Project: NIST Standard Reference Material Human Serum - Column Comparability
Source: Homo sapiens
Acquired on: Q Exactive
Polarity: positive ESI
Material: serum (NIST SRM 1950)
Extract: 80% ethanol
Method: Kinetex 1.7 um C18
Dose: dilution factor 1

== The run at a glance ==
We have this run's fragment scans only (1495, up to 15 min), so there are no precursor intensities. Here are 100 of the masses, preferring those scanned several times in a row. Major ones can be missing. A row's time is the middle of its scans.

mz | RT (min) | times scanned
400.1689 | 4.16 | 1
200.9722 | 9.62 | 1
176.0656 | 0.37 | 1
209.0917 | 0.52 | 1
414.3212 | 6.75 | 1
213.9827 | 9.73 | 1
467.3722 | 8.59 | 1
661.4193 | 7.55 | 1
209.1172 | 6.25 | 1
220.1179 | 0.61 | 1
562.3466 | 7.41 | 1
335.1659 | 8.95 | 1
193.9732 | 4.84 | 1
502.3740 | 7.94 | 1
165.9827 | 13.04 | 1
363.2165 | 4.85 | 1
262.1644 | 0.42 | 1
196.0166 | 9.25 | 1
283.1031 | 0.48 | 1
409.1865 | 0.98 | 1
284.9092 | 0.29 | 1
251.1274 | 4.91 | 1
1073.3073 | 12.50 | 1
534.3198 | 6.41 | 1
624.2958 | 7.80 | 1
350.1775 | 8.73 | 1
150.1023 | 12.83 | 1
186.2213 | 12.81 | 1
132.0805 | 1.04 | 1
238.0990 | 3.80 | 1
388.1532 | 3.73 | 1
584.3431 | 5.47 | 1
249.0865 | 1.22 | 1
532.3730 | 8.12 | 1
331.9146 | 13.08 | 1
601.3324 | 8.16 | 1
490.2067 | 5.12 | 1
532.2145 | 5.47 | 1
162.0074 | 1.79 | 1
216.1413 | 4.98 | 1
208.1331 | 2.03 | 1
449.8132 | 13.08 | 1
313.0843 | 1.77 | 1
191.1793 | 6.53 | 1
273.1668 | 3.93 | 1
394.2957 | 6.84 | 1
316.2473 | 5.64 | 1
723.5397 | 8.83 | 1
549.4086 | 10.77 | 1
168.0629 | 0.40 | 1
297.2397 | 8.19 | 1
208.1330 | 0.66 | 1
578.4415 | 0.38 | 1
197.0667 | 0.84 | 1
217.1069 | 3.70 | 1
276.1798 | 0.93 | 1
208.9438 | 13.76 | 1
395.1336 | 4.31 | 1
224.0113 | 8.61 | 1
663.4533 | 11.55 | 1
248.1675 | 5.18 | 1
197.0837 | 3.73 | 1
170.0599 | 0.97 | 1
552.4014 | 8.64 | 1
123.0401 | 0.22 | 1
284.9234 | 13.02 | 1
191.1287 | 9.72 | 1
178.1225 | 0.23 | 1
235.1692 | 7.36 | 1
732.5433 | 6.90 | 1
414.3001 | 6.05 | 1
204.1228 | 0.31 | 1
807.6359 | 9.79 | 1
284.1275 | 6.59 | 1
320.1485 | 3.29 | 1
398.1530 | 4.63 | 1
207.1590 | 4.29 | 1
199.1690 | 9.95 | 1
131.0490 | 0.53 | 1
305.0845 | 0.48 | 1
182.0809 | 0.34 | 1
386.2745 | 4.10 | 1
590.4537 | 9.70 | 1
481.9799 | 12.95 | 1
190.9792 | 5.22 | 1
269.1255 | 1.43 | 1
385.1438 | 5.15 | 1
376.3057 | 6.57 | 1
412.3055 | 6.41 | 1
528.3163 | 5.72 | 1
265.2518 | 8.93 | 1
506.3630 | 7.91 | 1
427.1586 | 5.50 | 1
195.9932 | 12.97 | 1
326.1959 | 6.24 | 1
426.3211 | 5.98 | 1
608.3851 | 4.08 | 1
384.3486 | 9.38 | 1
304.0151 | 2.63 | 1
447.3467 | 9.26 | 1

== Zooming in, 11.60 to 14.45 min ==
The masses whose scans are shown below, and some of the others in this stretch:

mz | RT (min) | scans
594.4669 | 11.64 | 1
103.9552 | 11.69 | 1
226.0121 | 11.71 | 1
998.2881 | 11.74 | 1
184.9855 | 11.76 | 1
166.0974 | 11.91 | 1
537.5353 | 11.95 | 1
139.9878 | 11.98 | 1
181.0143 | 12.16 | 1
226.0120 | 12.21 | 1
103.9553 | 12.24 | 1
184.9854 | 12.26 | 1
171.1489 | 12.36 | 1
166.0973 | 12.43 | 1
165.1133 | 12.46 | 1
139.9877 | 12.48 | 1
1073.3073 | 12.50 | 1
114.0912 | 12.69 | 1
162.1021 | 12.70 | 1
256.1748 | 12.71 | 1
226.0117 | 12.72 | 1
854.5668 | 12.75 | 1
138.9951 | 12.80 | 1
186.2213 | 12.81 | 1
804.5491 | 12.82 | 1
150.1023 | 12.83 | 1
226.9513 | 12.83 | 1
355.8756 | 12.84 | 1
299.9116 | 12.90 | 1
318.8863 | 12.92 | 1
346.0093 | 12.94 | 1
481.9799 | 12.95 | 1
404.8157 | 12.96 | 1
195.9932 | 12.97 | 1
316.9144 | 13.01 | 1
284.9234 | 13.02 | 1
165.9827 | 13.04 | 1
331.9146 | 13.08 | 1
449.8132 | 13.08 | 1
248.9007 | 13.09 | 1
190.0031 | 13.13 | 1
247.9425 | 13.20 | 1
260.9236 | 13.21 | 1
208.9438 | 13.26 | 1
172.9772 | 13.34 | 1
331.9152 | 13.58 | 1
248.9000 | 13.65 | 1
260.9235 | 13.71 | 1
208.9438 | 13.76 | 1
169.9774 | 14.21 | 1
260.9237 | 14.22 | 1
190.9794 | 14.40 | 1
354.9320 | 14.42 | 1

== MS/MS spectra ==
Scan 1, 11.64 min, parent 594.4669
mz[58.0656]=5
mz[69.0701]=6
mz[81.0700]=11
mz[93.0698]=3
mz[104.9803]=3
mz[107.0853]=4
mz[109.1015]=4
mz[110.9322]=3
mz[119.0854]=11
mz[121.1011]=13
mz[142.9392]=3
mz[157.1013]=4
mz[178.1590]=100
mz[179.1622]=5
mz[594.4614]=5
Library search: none. Candidate ion formulas, none certain: C42H60NO+, score 0.62. If C42H60NO+: fragments: 178.1590 C12H20N+, 121.1011 C9H13+, 119.0854 C9H11+, 107.0853 C8H11+, 81.0700 C6H9+, 69.0701 C5H9+, 58.0656 C3H8N+.

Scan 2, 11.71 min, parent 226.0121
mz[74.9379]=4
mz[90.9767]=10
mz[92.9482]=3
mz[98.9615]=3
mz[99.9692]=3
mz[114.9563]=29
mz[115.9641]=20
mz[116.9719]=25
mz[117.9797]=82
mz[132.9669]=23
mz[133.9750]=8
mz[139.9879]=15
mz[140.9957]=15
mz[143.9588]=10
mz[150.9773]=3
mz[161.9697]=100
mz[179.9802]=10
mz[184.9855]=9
Reads as inorganic or metal-containing ion.

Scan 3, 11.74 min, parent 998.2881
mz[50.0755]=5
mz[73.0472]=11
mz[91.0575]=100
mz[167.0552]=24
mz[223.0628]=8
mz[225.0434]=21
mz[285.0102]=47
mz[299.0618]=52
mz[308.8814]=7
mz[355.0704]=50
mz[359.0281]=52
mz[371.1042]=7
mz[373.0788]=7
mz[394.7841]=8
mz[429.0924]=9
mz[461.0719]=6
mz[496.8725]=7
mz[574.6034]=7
Reads as siloxane background ion.

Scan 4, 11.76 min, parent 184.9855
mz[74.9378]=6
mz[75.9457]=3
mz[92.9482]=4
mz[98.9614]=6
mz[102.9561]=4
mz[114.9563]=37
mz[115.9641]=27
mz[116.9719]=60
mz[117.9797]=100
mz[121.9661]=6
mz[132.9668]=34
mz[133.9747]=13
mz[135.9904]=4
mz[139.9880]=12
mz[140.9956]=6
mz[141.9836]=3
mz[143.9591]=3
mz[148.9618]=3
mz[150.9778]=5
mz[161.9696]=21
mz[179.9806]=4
Reads as inorganic or metal-containing ion.

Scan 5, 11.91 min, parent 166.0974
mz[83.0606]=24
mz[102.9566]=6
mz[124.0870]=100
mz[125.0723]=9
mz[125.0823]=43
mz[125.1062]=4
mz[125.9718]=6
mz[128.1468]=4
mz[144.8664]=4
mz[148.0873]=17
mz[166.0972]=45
C8H12N3O+; most likely C8H11N3O as [M+H]+. No structure assigned. A better scan would help confirm this.
Peaks:
  m/z 83.0606 C4H7N2+ loss of C4H5NO
  m/z 124.0870 C6H10N3+ loss of C2H2O
  m/z 148.0873 C8H10N3+ loss of H2O
  m/z 166.0972 C8H12N3O+ (precursor)
Structure candidates for C8H11N3O [M+H]+, most likely first:
  N-(4,6-dimethylpyrimidin-2-yl)acetamide, CC(=O)Nc1nc(C)cc(C)n1: 0.06
  N-(2,6-dimethylpyrimidin-4-yl)acetamide, CC(=O)Nc1cc(C)nc(C)n1 (in silico): 0.03
  1-(4,6-dimethyl-1,3,5-triazin-2-yl)propan-2-one, CC(=O)Cc1nc(C)nc(C)n1: 0.03
  not listed: 0.88

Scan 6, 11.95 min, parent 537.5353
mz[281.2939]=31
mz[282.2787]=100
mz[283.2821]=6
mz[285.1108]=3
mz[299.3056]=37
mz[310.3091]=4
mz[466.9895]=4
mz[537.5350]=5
Tentatively N-[2-(hexadecanoylamino)ethyl]hexadecanamide, CCCCCCCCCCCCCCCC(=O)NCCNC(=O)CCCCCCCCCCCCCCC or a related isomer (C34H68N2O2, [M+H]+). Class: Fatty Acyls.
Peaks:
  m/z 281.2939 C18H37N2+
  m/z 282.2787 C18H36NO+
  m/z 299.3056 C18H39N2O+
  m/z 310.3091 C20H40NO+
  m/z 537.5350 C34H69N2O2+ (precursor)

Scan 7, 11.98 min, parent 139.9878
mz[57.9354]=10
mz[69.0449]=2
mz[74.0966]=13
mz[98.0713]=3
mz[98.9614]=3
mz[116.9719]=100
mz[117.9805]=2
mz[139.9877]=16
Reads as nickel adduct ion (NiC4H6N2+).

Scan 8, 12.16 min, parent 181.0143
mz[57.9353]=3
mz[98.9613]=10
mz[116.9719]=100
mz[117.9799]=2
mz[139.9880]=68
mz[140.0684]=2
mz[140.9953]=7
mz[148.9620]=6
Reads as inorganic or metal-containing ion.

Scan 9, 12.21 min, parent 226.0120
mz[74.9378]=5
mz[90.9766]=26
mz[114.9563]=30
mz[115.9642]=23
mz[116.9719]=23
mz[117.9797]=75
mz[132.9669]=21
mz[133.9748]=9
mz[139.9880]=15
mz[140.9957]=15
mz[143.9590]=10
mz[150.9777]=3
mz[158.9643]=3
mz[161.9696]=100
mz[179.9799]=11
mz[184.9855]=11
Reads as inorganic or metal-containing ion.

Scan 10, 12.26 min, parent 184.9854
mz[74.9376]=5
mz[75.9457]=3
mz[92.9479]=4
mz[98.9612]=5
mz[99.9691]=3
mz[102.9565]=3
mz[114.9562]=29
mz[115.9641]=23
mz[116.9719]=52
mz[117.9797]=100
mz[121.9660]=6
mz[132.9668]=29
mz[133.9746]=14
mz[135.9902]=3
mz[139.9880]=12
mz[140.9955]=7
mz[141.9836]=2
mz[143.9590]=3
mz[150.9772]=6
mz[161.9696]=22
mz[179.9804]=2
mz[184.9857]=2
Reads as inorganic or metal-containing ion.

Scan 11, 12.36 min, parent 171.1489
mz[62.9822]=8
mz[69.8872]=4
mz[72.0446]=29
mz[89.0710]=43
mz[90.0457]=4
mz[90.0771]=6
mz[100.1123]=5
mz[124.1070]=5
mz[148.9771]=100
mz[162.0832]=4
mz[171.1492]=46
The ion is C9H19N2O+. A better scan would help confirm this.

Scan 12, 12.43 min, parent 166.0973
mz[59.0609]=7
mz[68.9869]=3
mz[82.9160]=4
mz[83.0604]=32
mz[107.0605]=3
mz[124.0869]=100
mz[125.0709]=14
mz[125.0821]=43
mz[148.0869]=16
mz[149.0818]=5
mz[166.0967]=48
C8H12N3O+; most likely C8H11N3O as [M+H]+. No structure assigned.
Peaks:
  m/z 59.0609 C2H7N2+ loss of C6H5NO
  m/z 83.0604 C4H7N2+ loss of C4H5NO
  m/z 124.0869 C6H10N3+ loss of C2H2O
  m/z 125.0709 C6H9N2O+ loss of C2H3N
  m/z 148.0869 C8H10N3+ loss of H2O
  m/z 166.0967 C8H12N3O+ (precursor)
Structure candidates for C8H11N3O [M+H]+, most likely first:
  N-(2,5-dimethylpyrimidin-4-yl)acetamide, CC(=O)Nc1nc(C)ncc1C (in silico): 0.09
  CC(=O)Nc1cnc(C)nc1C (in silico): 0.04
  CC(=O)Nc1nc(C)cnc1C (in silico): 0.04
  not listed: 0.83

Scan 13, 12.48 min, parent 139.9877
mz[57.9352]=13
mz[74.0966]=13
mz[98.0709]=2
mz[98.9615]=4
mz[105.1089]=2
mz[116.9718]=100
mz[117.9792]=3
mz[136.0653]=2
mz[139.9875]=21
Reads as nickel adduct ion (NiC4H6N2+).

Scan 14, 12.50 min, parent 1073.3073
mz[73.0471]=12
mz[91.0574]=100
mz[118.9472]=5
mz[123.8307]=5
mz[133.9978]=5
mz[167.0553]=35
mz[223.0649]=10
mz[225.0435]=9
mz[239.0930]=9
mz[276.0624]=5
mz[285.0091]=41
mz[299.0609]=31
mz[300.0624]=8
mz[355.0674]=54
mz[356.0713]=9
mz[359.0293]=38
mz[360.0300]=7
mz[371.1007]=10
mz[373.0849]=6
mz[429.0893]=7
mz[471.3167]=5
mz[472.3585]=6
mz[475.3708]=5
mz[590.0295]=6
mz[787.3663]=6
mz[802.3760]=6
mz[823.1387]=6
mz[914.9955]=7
Reads as siloxane background ion.

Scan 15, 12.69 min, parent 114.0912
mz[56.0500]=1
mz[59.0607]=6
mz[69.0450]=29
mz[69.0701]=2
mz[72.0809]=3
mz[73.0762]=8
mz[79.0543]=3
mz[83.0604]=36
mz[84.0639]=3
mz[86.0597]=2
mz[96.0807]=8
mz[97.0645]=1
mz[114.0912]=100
C6H12NO+; most likely C6H11NO as [M+H]+. No structure assigned.

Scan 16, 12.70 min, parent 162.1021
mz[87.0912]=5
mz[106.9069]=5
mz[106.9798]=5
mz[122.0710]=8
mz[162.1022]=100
Tentative composition C9H12N3+.

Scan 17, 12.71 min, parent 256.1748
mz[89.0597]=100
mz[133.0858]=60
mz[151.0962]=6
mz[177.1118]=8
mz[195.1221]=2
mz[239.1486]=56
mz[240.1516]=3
[M+NH4]+ of C10H22O6; best candidate, uncertain: pentaethylene glycol, OCCOCCOCCOCCOCCO. Class: Organooxygen compounds.
Peaks:
  m/z 89.0597 C4H9O2+
  m/z 133.0858 C6H13O3+
  m/z 151.0962 C6H15O4+ loss of C4H11NO2
  m/z 177.1118 C8H17O4+
  m/z 239.1486 C10H23O6+ loss of NH3
Structure candidates for C10H22O6 [M+NH4]+, most likely first:
  pentaethylene glycol, OCCOCCOCCOCCOCCO: 0.51
  not listed: 0.49

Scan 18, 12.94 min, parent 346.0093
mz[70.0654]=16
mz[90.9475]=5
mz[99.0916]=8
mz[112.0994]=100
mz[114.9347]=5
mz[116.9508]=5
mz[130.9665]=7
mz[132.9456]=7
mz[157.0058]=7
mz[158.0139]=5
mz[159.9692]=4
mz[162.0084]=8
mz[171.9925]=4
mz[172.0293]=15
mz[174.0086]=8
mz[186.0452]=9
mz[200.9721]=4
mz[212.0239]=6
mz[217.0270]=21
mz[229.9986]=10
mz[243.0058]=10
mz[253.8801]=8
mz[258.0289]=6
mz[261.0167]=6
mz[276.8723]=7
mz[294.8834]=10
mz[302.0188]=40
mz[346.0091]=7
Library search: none. No confident formula. Mass differences fit CO2 to 302.0188. Fragments with one fitting formula: 99.0916 C5H11N2+, 70.0654 C4H8N+.

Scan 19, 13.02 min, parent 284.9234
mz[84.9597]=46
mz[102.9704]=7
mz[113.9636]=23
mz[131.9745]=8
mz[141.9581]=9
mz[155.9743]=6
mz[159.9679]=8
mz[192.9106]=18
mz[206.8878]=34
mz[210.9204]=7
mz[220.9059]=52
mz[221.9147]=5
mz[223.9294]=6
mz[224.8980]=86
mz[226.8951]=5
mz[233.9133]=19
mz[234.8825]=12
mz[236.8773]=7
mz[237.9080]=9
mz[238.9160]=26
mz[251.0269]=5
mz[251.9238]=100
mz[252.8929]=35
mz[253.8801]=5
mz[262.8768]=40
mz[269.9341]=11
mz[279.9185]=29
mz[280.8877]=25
Reads as inorganic or metal-containing ion.

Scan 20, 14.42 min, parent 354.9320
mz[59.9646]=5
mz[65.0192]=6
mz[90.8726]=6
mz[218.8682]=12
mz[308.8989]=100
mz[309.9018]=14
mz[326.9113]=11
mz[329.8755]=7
Reads as inorganic or metal-containing ion.

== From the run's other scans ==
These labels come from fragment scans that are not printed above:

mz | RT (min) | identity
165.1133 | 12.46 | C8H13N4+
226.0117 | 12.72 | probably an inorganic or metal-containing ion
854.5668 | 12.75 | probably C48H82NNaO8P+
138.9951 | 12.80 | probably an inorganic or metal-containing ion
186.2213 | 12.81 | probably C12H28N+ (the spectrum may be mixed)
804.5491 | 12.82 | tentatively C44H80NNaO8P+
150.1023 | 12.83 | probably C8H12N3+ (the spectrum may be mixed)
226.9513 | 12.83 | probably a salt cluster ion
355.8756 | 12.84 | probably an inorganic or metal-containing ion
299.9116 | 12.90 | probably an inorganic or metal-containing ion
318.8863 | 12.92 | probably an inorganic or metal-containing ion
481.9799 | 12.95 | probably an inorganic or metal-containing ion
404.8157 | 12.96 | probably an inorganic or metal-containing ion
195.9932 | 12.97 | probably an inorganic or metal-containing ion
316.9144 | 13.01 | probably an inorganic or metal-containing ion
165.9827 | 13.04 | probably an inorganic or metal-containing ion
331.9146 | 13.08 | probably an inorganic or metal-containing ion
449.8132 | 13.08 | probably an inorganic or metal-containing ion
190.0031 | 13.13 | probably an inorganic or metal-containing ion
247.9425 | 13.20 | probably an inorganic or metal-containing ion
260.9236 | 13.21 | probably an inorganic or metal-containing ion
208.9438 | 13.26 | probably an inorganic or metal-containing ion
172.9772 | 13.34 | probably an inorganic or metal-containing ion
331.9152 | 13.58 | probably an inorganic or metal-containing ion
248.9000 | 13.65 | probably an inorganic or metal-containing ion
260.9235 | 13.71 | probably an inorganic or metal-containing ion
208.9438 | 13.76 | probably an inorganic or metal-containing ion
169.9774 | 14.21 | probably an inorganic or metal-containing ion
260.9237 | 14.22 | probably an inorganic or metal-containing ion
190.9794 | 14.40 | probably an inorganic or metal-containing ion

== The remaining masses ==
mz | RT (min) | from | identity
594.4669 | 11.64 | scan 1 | unknown
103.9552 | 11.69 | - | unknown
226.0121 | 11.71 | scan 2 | probably an inorganic or metal-containing ion
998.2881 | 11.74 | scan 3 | probably a siloxane background ion
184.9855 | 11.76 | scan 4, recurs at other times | probably an inorganic or metal-containing ion (perhaps background, or a peak's tail)
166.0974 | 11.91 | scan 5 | probably C8H11N3O [M+H]+
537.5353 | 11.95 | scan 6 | tentatively N-[2-(hexadecanoylamino)ethyl]hexadecanamide or an isomer, C34H68N2O2 [M+H]+, usually a lab contaminant
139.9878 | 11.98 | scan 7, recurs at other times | probably a nickel adduct ion (perhaps background, or a peak's tail)
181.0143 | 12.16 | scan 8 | probably an inorganic or metal-containing ion
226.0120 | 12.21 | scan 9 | probably an inorganic or metal-containing ion
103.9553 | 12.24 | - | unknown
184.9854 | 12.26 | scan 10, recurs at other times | probably an inorganic or metal-containing ion (perhaps background, or a peak's tail)
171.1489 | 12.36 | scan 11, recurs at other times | probably C9H19N2O+ (perhaps background, or a peak's tail)
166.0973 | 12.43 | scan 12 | probably C8H11N3O [M+H]+
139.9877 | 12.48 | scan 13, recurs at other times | probably a nickel adduct ion (perhaps background, or a peak's tail)
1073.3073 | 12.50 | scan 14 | probably a siloxane background ion
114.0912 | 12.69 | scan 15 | probably C6H11NO [M+H]+
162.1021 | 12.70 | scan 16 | tentatively C9H12N3+
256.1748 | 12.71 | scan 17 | tentatively pentaethylene glycol, C10H22O6 [M+NH4]+, usually a lab contaminant
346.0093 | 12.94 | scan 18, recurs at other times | unknown (perhaps background, or a peak's tail)
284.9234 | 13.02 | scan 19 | probably an inorganic or metal-containing ion
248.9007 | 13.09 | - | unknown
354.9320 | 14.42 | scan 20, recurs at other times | probably an inorganic or metal-containing ion (perhaps background, or a peak's tail)